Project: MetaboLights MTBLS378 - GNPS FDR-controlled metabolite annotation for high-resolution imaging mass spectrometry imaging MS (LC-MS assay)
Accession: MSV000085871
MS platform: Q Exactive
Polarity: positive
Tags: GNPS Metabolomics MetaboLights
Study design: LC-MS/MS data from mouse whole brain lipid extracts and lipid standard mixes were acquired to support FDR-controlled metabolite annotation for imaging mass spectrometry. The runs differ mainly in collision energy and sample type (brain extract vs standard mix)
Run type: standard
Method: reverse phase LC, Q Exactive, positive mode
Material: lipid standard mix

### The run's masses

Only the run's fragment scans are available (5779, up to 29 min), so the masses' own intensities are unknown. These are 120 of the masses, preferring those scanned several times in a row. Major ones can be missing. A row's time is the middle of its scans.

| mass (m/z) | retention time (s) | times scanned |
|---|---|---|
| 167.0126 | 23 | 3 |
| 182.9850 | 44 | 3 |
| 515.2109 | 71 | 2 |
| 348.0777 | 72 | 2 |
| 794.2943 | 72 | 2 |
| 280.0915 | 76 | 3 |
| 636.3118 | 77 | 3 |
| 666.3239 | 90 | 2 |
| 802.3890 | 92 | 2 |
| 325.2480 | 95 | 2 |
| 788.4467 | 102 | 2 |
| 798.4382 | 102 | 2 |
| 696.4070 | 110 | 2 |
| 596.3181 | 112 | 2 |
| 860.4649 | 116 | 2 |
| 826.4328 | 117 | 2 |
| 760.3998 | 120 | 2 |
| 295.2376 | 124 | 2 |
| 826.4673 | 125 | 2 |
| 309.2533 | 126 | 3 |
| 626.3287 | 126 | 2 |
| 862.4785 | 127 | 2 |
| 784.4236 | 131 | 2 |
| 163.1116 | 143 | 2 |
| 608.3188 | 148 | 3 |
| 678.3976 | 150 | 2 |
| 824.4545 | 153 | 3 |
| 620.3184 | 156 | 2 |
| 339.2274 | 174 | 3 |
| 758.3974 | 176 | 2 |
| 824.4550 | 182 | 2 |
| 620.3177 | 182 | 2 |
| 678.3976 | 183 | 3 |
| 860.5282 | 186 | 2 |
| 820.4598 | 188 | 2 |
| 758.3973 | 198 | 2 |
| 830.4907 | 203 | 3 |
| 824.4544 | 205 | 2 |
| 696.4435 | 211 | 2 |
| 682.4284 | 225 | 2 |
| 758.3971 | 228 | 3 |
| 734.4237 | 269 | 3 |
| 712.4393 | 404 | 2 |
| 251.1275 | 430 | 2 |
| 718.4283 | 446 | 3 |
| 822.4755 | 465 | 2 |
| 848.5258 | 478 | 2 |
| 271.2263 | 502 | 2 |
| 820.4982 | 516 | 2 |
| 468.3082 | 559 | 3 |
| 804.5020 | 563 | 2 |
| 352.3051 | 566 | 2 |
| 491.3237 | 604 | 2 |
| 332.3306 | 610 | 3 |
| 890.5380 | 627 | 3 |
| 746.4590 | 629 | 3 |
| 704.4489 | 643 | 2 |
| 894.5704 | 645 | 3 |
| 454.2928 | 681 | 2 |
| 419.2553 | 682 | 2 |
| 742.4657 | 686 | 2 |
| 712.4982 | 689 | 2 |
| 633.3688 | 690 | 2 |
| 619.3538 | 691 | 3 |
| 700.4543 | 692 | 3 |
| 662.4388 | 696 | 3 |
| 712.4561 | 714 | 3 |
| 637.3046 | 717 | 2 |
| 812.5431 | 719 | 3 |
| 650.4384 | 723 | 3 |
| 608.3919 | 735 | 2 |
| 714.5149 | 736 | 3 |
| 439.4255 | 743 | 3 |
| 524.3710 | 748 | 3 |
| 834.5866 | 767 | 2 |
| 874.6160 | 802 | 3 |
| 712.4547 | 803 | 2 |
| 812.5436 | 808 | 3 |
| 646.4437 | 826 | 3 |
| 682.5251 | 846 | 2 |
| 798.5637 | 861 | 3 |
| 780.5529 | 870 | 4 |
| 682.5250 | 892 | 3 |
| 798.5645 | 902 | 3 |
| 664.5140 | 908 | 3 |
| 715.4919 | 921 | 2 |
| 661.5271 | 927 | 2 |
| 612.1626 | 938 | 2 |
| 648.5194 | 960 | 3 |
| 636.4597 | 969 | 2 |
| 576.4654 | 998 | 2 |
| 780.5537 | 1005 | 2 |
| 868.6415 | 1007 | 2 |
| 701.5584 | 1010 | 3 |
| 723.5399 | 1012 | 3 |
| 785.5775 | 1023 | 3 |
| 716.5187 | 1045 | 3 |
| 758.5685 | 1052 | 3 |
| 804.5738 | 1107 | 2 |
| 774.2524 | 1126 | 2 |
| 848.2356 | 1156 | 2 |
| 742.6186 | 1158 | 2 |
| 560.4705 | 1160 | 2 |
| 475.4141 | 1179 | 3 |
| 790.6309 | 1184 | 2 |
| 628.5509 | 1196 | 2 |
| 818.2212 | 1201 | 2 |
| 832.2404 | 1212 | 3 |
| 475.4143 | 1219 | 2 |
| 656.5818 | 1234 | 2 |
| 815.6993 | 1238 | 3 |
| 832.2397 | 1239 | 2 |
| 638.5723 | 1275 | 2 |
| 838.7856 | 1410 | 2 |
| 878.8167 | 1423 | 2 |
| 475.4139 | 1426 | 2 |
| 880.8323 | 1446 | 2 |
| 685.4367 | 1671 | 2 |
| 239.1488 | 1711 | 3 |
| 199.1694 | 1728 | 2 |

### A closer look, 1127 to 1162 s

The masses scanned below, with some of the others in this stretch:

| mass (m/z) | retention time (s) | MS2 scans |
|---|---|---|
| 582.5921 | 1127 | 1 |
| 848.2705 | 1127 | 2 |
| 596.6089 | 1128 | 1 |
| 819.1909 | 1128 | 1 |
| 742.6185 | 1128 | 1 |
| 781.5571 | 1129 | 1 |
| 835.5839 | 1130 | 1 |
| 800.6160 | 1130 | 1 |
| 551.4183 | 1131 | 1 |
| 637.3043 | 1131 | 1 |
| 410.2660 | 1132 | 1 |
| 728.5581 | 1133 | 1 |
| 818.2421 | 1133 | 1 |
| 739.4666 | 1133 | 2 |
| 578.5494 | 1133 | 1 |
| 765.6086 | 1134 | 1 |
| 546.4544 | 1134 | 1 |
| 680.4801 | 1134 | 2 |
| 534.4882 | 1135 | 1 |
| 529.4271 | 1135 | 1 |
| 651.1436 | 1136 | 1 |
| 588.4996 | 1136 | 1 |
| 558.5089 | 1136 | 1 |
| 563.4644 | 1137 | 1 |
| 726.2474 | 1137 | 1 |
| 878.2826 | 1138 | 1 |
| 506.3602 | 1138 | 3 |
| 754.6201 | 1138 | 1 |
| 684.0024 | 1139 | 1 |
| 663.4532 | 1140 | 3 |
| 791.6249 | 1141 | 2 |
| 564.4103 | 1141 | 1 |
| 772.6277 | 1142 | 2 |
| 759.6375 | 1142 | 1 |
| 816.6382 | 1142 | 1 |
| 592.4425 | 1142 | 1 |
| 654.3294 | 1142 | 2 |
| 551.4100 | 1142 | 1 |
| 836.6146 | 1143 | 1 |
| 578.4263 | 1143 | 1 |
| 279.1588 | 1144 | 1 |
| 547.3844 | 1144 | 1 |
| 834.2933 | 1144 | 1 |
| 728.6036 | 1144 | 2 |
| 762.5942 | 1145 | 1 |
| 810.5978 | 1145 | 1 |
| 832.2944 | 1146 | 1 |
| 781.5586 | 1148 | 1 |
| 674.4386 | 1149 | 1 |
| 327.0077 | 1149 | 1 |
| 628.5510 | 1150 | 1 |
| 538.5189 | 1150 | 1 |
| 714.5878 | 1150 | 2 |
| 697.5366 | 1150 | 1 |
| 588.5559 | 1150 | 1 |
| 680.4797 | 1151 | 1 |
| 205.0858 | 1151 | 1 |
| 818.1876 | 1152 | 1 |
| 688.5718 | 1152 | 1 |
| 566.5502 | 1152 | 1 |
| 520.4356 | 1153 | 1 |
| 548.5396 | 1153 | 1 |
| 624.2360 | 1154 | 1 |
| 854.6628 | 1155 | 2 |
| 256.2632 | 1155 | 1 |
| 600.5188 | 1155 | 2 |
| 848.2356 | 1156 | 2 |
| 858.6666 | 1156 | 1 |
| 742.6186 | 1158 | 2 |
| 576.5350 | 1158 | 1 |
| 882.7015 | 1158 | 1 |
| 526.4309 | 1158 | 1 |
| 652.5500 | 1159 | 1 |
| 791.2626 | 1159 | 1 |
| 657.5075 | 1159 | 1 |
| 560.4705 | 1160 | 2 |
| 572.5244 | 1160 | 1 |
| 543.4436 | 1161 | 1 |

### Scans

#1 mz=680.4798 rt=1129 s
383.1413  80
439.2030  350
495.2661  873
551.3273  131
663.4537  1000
Fragments: 663.4537 C42H64O4P+, 495.2661 C30H40O4P+, 383.1413 C22H24O4P+. Likely Tris(2,4-di-tert-butylphenyl)phosphate, CC(C)(C)c1ccc(OP(=O)(Oc2ccc(C(C)(C)C)cc2C(C)(C)C)Oc2ccc(C(C)(C)C)cc2C(C)(C)C)c(C(C)(C)C)c1 (C42H63O4P, [M+NH4]+). Likely class: Organic phosphoric acids and derivatives.
Candidates for C42H63O4P [M+NH4]+, with the chance of each: 74% Tris(2,4-di-tert-butylphenyl)phosphate, CC(C)(C)c1ccc(OP(=O)(Oc2ccc(C(C)(C)C)cc2C(C)(C)C)Oc2ccc(C(C)(C)C)cc2C(C)(C)C)c(C(C)(C)C)c1 | 26% other

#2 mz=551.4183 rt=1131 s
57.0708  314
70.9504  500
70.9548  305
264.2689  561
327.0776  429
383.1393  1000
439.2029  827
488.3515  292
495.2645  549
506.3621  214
Ion formula probably C28H60N2O6P+.

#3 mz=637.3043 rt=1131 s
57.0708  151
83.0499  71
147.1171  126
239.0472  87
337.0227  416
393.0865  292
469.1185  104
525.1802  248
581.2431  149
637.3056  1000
Ion formula probably C33H51O8P2+. Likely class: Organic phosphoric acids and derivatives.

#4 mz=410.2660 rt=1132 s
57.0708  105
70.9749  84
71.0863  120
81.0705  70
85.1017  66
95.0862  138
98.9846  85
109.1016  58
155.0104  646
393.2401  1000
[M+NH4]+ of C19H37O6P; a weak lead is CPA(16:0/0:0), CCCCCCCCCCCCCCCC(=O)OCC1COP(=O)(O)O1 or something close to it. Likely class: Glycerophospholipids.
Candidates for C19H37O6P [M+NH4]+, with the chance of each: 40% CPA(16:0/0:0), CCCCCCCCCCCCCCCC(=O)OCC1COP(=O)(O)O1 | 60% other

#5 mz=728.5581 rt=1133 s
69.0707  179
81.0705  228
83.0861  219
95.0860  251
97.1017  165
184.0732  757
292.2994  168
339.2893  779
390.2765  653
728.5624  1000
Assigned product ions: 95.0860 C7H11+, 83.0861 C6H11+, 81.0705 C6H9+, 69.0707 C5H9+. Composition C41H79NO7P+; not identified further. Likely class: Glycerophospholipids.

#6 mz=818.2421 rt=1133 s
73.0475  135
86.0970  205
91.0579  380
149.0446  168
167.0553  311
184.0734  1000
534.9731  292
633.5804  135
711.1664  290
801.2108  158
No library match. No confident formula. By mass alone: 86.0970 C5H12N+.

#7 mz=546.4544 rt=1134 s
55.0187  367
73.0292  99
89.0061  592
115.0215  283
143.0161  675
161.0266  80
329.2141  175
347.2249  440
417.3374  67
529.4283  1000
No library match. No confident formula. By mass alone: 73.0292 C3H5O2+.

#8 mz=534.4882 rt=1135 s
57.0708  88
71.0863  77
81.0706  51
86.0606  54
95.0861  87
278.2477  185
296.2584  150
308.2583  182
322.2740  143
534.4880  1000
Ion formula probably C34H64NO3+.

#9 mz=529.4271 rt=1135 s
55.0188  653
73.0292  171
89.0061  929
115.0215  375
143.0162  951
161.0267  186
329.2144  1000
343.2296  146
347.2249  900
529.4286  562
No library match. No confident formula. By mass alone: 73.0292 C3H5O2+.

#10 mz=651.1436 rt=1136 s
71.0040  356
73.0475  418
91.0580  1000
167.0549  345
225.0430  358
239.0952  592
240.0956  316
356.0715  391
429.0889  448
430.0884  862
Likely siloxane background ion.

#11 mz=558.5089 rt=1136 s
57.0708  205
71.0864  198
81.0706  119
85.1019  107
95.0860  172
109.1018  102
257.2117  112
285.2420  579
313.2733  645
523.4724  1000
Assigned ions: 523.4724 C33H63O4+, 71.0864 C5H11+, 57.0708 C4H9+. DG 14:0_16:0, C33H64O5, [M+NH4]+; diacylglycerol by its class-specific fragments.

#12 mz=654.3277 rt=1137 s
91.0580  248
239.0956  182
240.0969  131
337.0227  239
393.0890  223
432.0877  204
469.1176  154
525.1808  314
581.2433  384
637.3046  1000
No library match. Formula candidates: C31H53NNaO10S+, score 0.28. Precursor loses NH3 to 637.3046.

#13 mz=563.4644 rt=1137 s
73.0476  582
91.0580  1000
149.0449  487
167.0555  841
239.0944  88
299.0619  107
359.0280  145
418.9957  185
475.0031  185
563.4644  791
Appears at about the same time as scan 11, and together they fit one molecule, C33H64O5, as [M+NH4]+ there and [M+Na]+ here. The ion is then C33H64NaO5+.

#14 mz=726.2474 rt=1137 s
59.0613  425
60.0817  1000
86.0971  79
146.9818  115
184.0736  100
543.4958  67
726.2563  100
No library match. No confident formula. By mass alone: 86.0971 C5H12N+, 60.0817 C3H10N+.

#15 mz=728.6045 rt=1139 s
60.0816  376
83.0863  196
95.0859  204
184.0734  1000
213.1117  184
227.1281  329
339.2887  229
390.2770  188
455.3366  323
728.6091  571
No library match. No confident formula. By mass alone: 95.0859 C7H11+, 83.0863 C6H11+, 60.0816 C3H10N+.

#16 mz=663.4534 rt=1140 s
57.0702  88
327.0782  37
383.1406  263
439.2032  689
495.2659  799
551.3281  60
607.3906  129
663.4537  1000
Fragment formulas: 495.2659 C30H40O4P+, 327.0782 C18H16O4P+, 57.0702 C4H9+. Composition C42H64O4P+; not identified further.

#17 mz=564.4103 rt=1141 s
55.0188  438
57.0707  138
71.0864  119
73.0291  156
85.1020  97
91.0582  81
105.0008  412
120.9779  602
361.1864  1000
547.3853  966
Ion formula probably C30H62NO4S2+. This ion alone may not settle the call.

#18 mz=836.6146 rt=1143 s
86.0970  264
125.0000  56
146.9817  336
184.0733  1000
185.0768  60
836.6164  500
Ion formula probably C46H88NNaO8P+. Likely class: Glycerophospholipids. This ion alone may not settle the call.

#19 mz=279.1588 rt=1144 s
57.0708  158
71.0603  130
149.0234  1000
Fragment formulas: 149.0234 C8H5O3+, 57.0708 C4H9+. Tentatively O=C1CCC2(CC1)OOC1(O2)C2CC3CC(C2)CC1C3 (C16H22O4, [M+H]+). Likely class: Benzene and substituted derivatives.
Candidates for C16H22O4 [M+H]+, with the chance of each: 51% O=C1CCC2(CC1)OOC1(O2)C2CC3CC(C2)CC1C3 | 19% Diisobutyl phthalate, CC(C)COC(=O)c1ccccc1C(=O)OCC(C)C | 8% Dibutyl phthalate, CCCCOC(=O)c1ccccc1C(=O)OCCCC | 22% other

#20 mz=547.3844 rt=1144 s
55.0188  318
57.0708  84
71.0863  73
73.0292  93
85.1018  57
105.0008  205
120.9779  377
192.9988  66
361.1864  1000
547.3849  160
Composition C30H59O4S2+; not identified further.

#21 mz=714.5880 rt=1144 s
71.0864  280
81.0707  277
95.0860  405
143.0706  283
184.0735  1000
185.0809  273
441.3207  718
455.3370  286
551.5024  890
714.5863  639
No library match. No confident formula. By mass alone: 143.0706 C7H11O3+, 95.0860 C7H11+, 81.0707 C6H9+, 71.0864 C5H11+.

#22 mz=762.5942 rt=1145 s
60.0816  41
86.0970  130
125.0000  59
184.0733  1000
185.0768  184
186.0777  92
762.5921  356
Probably PC 34:1, C42H82NO8P, as [M+H]+. What was isolated is the M+2 isotope of that ion.

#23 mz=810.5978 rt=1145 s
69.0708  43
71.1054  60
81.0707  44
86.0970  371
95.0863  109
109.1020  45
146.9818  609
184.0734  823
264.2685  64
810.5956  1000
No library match. No confident formula. By mass alone: 109.1020 C8H13+, 95.0863 C7H11+, 86.0970 C5H12N+, 81.0707 C6H9+, 69.0708 C5H9+.

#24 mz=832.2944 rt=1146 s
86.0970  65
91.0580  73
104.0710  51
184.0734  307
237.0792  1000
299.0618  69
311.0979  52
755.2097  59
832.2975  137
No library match. No confident formula. By mass alone: 104.0710 C4H10NO2+, 86.0970 C5H12N+.

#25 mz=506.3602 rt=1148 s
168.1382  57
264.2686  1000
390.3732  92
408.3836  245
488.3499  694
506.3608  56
Composition C26H53NO6P+; not identified further.

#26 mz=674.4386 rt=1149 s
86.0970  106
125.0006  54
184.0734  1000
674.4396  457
Ion formula probably C35H65NO9P+. Likely class: Glycerophospholipids.

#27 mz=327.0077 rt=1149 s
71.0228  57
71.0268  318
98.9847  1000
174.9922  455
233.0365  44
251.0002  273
Ion formula probably C9H19Cl3O4P+.
Candidates for C9H18Cl3O4P [M+H]+, with the chance of each: 19% Tris(2-chloropropyl) phosphate, CC(Cl)COP(=O)(OCC(C)Cl)OCC(C)Cl | 17% Tris(1-chloro-2-propyl)phosphate, CC(CCl)OP(=O)(OC(C)CCl)OC(C)CCl | 6% bis(1-chloropropan-2-yl) 2-chloropropyl phosphate, CC(Cl)COP(=O)(OC(C)CCl)OC(C)CCl | 4% 1-chloropropan-2-yl bis(2-chloropropyl) phosphate, CC(Cl)COP(=O)(OCC(C)Cl)OC(C)CCl | 4% Tris(3-chloropropyl) phosphate, O=P(OCCCCl)(OCCCCl)OCCCCl | 50% other

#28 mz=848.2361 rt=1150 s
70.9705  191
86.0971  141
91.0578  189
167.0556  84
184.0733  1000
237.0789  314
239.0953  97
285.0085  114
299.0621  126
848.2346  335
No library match. No confident formula. By mass alone: 86.0971 C5H12N+.

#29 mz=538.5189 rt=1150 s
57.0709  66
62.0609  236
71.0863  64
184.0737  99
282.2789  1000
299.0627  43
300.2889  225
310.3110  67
Likely formula C34H67NO3 ([M+H]+, ion C34H68NO3+).

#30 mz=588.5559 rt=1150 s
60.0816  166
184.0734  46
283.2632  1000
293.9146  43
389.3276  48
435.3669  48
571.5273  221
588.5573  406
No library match. Formula candidates: C35H74NO5+, score 0.89. By mass alone: 60.0816 C3H10N+.

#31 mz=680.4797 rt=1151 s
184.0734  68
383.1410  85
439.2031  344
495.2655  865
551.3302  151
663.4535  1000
Fragments: 551.3302 C34H48O4P+, 383.1410 C22H24O4P+. Ion formula probably C42H67NO4P+.

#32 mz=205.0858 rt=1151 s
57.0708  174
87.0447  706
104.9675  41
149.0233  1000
[M+H-H2O]+ of C12H14O4; probably Monobutyl phthalate, CCCCOC(=O)c1ccccc1C(=O)O or a near isomer.
Candidates for C12H14O4 [M+H-H2O]+, with the chance of each: 33% Monobutyl phthalate, CCCCOC(=O)c1ccccc1C(=O)O | 67% other

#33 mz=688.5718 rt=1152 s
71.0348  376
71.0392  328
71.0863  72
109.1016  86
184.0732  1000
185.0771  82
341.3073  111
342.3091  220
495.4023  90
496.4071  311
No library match. No confident formula. By mass alone: 109.1016 C8H13+, 71.0863 C5H11+.

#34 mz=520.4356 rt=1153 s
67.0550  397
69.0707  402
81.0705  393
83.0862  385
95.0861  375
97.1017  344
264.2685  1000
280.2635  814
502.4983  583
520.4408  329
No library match. No confident formula. By mass alone: 95.0861 C7H11+, 83.0862 C6H11+, 81.0705 C6H9+, 69.0707 C5H9+, 67.0550 C5H7+.

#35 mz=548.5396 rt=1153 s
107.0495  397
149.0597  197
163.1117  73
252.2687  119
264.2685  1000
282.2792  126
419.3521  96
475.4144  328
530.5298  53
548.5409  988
Fragments: 282.2792 C18H36NO+, 252.2687 C17H34N+, 107.0495 C7H7O+. Composition C36H70NO2+; not identified further.

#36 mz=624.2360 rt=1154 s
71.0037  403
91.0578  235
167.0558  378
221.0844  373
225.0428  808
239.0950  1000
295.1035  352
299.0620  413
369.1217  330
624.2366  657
Likely siloxane background ion.

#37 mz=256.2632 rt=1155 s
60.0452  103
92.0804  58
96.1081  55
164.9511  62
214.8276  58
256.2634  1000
Composition C16H34NO+; not identified further.

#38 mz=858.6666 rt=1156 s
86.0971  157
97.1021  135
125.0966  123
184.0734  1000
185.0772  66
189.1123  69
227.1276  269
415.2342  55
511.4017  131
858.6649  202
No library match. No confident formula. By mass alone: 125.0966 C8H13O+, 97.1021 C7H13+, 86.0971 C5H12N+.

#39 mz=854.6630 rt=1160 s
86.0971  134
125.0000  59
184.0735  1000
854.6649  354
Ion formula probably C49H93NO8P+.

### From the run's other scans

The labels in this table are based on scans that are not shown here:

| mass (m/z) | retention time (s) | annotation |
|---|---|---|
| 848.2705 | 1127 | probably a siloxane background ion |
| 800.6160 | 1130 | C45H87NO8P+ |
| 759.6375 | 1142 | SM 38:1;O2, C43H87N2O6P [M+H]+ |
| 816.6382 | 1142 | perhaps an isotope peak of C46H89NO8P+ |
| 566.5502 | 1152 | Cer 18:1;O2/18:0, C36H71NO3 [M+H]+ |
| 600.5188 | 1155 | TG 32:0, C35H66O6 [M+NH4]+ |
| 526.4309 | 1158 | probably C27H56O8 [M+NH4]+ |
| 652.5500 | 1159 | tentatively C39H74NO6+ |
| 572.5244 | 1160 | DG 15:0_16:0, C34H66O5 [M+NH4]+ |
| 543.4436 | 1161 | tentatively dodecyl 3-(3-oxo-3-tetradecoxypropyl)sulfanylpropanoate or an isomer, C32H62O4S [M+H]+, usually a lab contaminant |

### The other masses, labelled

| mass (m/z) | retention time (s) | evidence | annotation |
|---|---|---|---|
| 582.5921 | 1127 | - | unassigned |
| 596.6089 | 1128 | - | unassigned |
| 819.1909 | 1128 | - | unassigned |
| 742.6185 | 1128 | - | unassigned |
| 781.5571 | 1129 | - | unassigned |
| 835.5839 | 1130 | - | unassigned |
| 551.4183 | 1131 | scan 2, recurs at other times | tentatively C28H60N2O6P+ (perhaps background, or a peak's tail) |
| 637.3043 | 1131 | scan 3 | tentatively C33H51O8P2+ |
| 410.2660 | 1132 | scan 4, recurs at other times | tentatively CPA(16:0/0:0) or an isomer, C19H37O6P [M+NH4]+ (perhaps background, or a peak's tail) |
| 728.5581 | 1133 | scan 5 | C41H79NO7P+ |
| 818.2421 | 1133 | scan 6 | unassigned |
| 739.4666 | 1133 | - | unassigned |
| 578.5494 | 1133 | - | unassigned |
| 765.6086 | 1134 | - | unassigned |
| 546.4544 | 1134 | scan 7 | unassigned |
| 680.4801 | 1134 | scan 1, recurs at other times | likely Tris(2,4-di-tert-butylphenyl)phosphate, C42H63O4P [M+NH4]+, usually a lab contaminant (perhaps background, or a peak's tail) |
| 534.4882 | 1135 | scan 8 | tentatively C34H64NO3+ |
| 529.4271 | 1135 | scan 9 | unassigned |
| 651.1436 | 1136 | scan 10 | probably a siloxane background ion |
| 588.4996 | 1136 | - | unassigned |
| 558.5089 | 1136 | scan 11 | DG 14:0_16:0, C33H64O5 [M+NH4]+ |
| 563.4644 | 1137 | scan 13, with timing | probably [M+Na]+ of the molecule that gives 558.5089 (DG 14:0_16:0) |
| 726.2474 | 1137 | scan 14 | unassigned |
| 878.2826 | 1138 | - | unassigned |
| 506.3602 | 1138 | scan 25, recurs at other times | probably C26H53NO6P+ (perhaps background, or a peak's tail) |
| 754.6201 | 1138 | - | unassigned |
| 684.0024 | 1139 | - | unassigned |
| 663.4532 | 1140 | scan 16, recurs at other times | probably C42H64O4P+ (perhaps background, or a peak's tail) |
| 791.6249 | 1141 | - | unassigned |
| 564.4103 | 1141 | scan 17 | tentatively C30H62NO4S2+ |
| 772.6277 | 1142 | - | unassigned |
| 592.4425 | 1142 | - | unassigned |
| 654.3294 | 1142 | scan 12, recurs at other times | unassigned (perhaps background, or a peak's tail) |
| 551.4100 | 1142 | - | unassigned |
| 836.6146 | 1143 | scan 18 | tentatively C46H88NNaO8P+ |
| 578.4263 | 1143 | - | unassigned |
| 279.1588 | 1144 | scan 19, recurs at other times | tentatively O=C1CCC2(CC1)OOC1(O2)C2CC3CC(C2)CC1C3, C16H22O4 [M+H]+ (perhaps background, or a peak's tail) |
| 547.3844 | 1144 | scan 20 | probably C30H59O4S2+ |
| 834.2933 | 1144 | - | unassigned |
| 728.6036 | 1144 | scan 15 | unassigned |
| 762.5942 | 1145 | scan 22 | perhaps an isotope peak of C42H83NO8P+ |
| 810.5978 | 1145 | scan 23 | unassigned |
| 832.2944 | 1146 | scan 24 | unassigned |
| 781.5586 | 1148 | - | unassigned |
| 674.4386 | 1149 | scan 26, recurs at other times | tentatively C35H65NO9P+ (perhaps background, or a peak's tail) |
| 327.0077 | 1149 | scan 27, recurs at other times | tentatively C9H19Cl3O4P+ (perhaps background, or a peak's tail) |
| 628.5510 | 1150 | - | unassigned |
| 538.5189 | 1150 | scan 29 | probably C34H67NO3 [M+H]+ |
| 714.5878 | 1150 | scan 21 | unassigned |
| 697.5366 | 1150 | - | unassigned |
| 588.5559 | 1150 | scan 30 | unassigned |
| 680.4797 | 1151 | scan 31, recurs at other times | tentatively C42H67NO4P+ (perhaps background, or a peak's tail) |
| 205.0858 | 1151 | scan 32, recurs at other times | likely Monobutyl phthalate or an isomer, C12H14O4 [M+H-H2O]+, usually a lab contaminant (perhaps background, or a peak's tail) |
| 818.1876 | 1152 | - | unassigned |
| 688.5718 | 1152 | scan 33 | unassigned |
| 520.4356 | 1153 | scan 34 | unassigned |
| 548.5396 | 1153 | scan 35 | probably C36H70NO2+ |
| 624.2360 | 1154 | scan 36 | probably a siloxane background ion |
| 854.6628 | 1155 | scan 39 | tentatively C49H93NO8P+ |
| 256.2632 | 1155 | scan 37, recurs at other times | probably C16H34NO+ (perhaps background, or a peak's tail) |
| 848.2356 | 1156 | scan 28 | unassigned |
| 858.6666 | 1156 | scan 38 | unassigned |
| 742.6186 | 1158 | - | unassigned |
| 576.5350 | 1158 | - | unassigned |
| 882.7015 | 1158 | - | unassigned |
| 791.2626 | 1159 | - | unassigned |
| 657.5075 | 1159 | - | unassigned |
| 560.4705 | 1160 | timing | probably [M+NH4]+ of the molecule that gives 543.4436 (C32H62O4S), usually a lab contaminant |

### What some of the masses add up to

- At 1136 s, 2 masses probably come from one molecule, DG 14:0_16:0 (C33H64O5): 558.5089 [M+NH4]+ and 563.4644 [M+Na]+.
- At 1161 s, 2 masses probably come from one molecule, tentatively dodecyl 3-(3-oxo-3-tetradecoxypropyl)sulfanylpropanoate or an isomer (C32H62O4S), usually a lab contaminant: 543.4436 [M+H]+ and 560.4705 [M+NH4]+.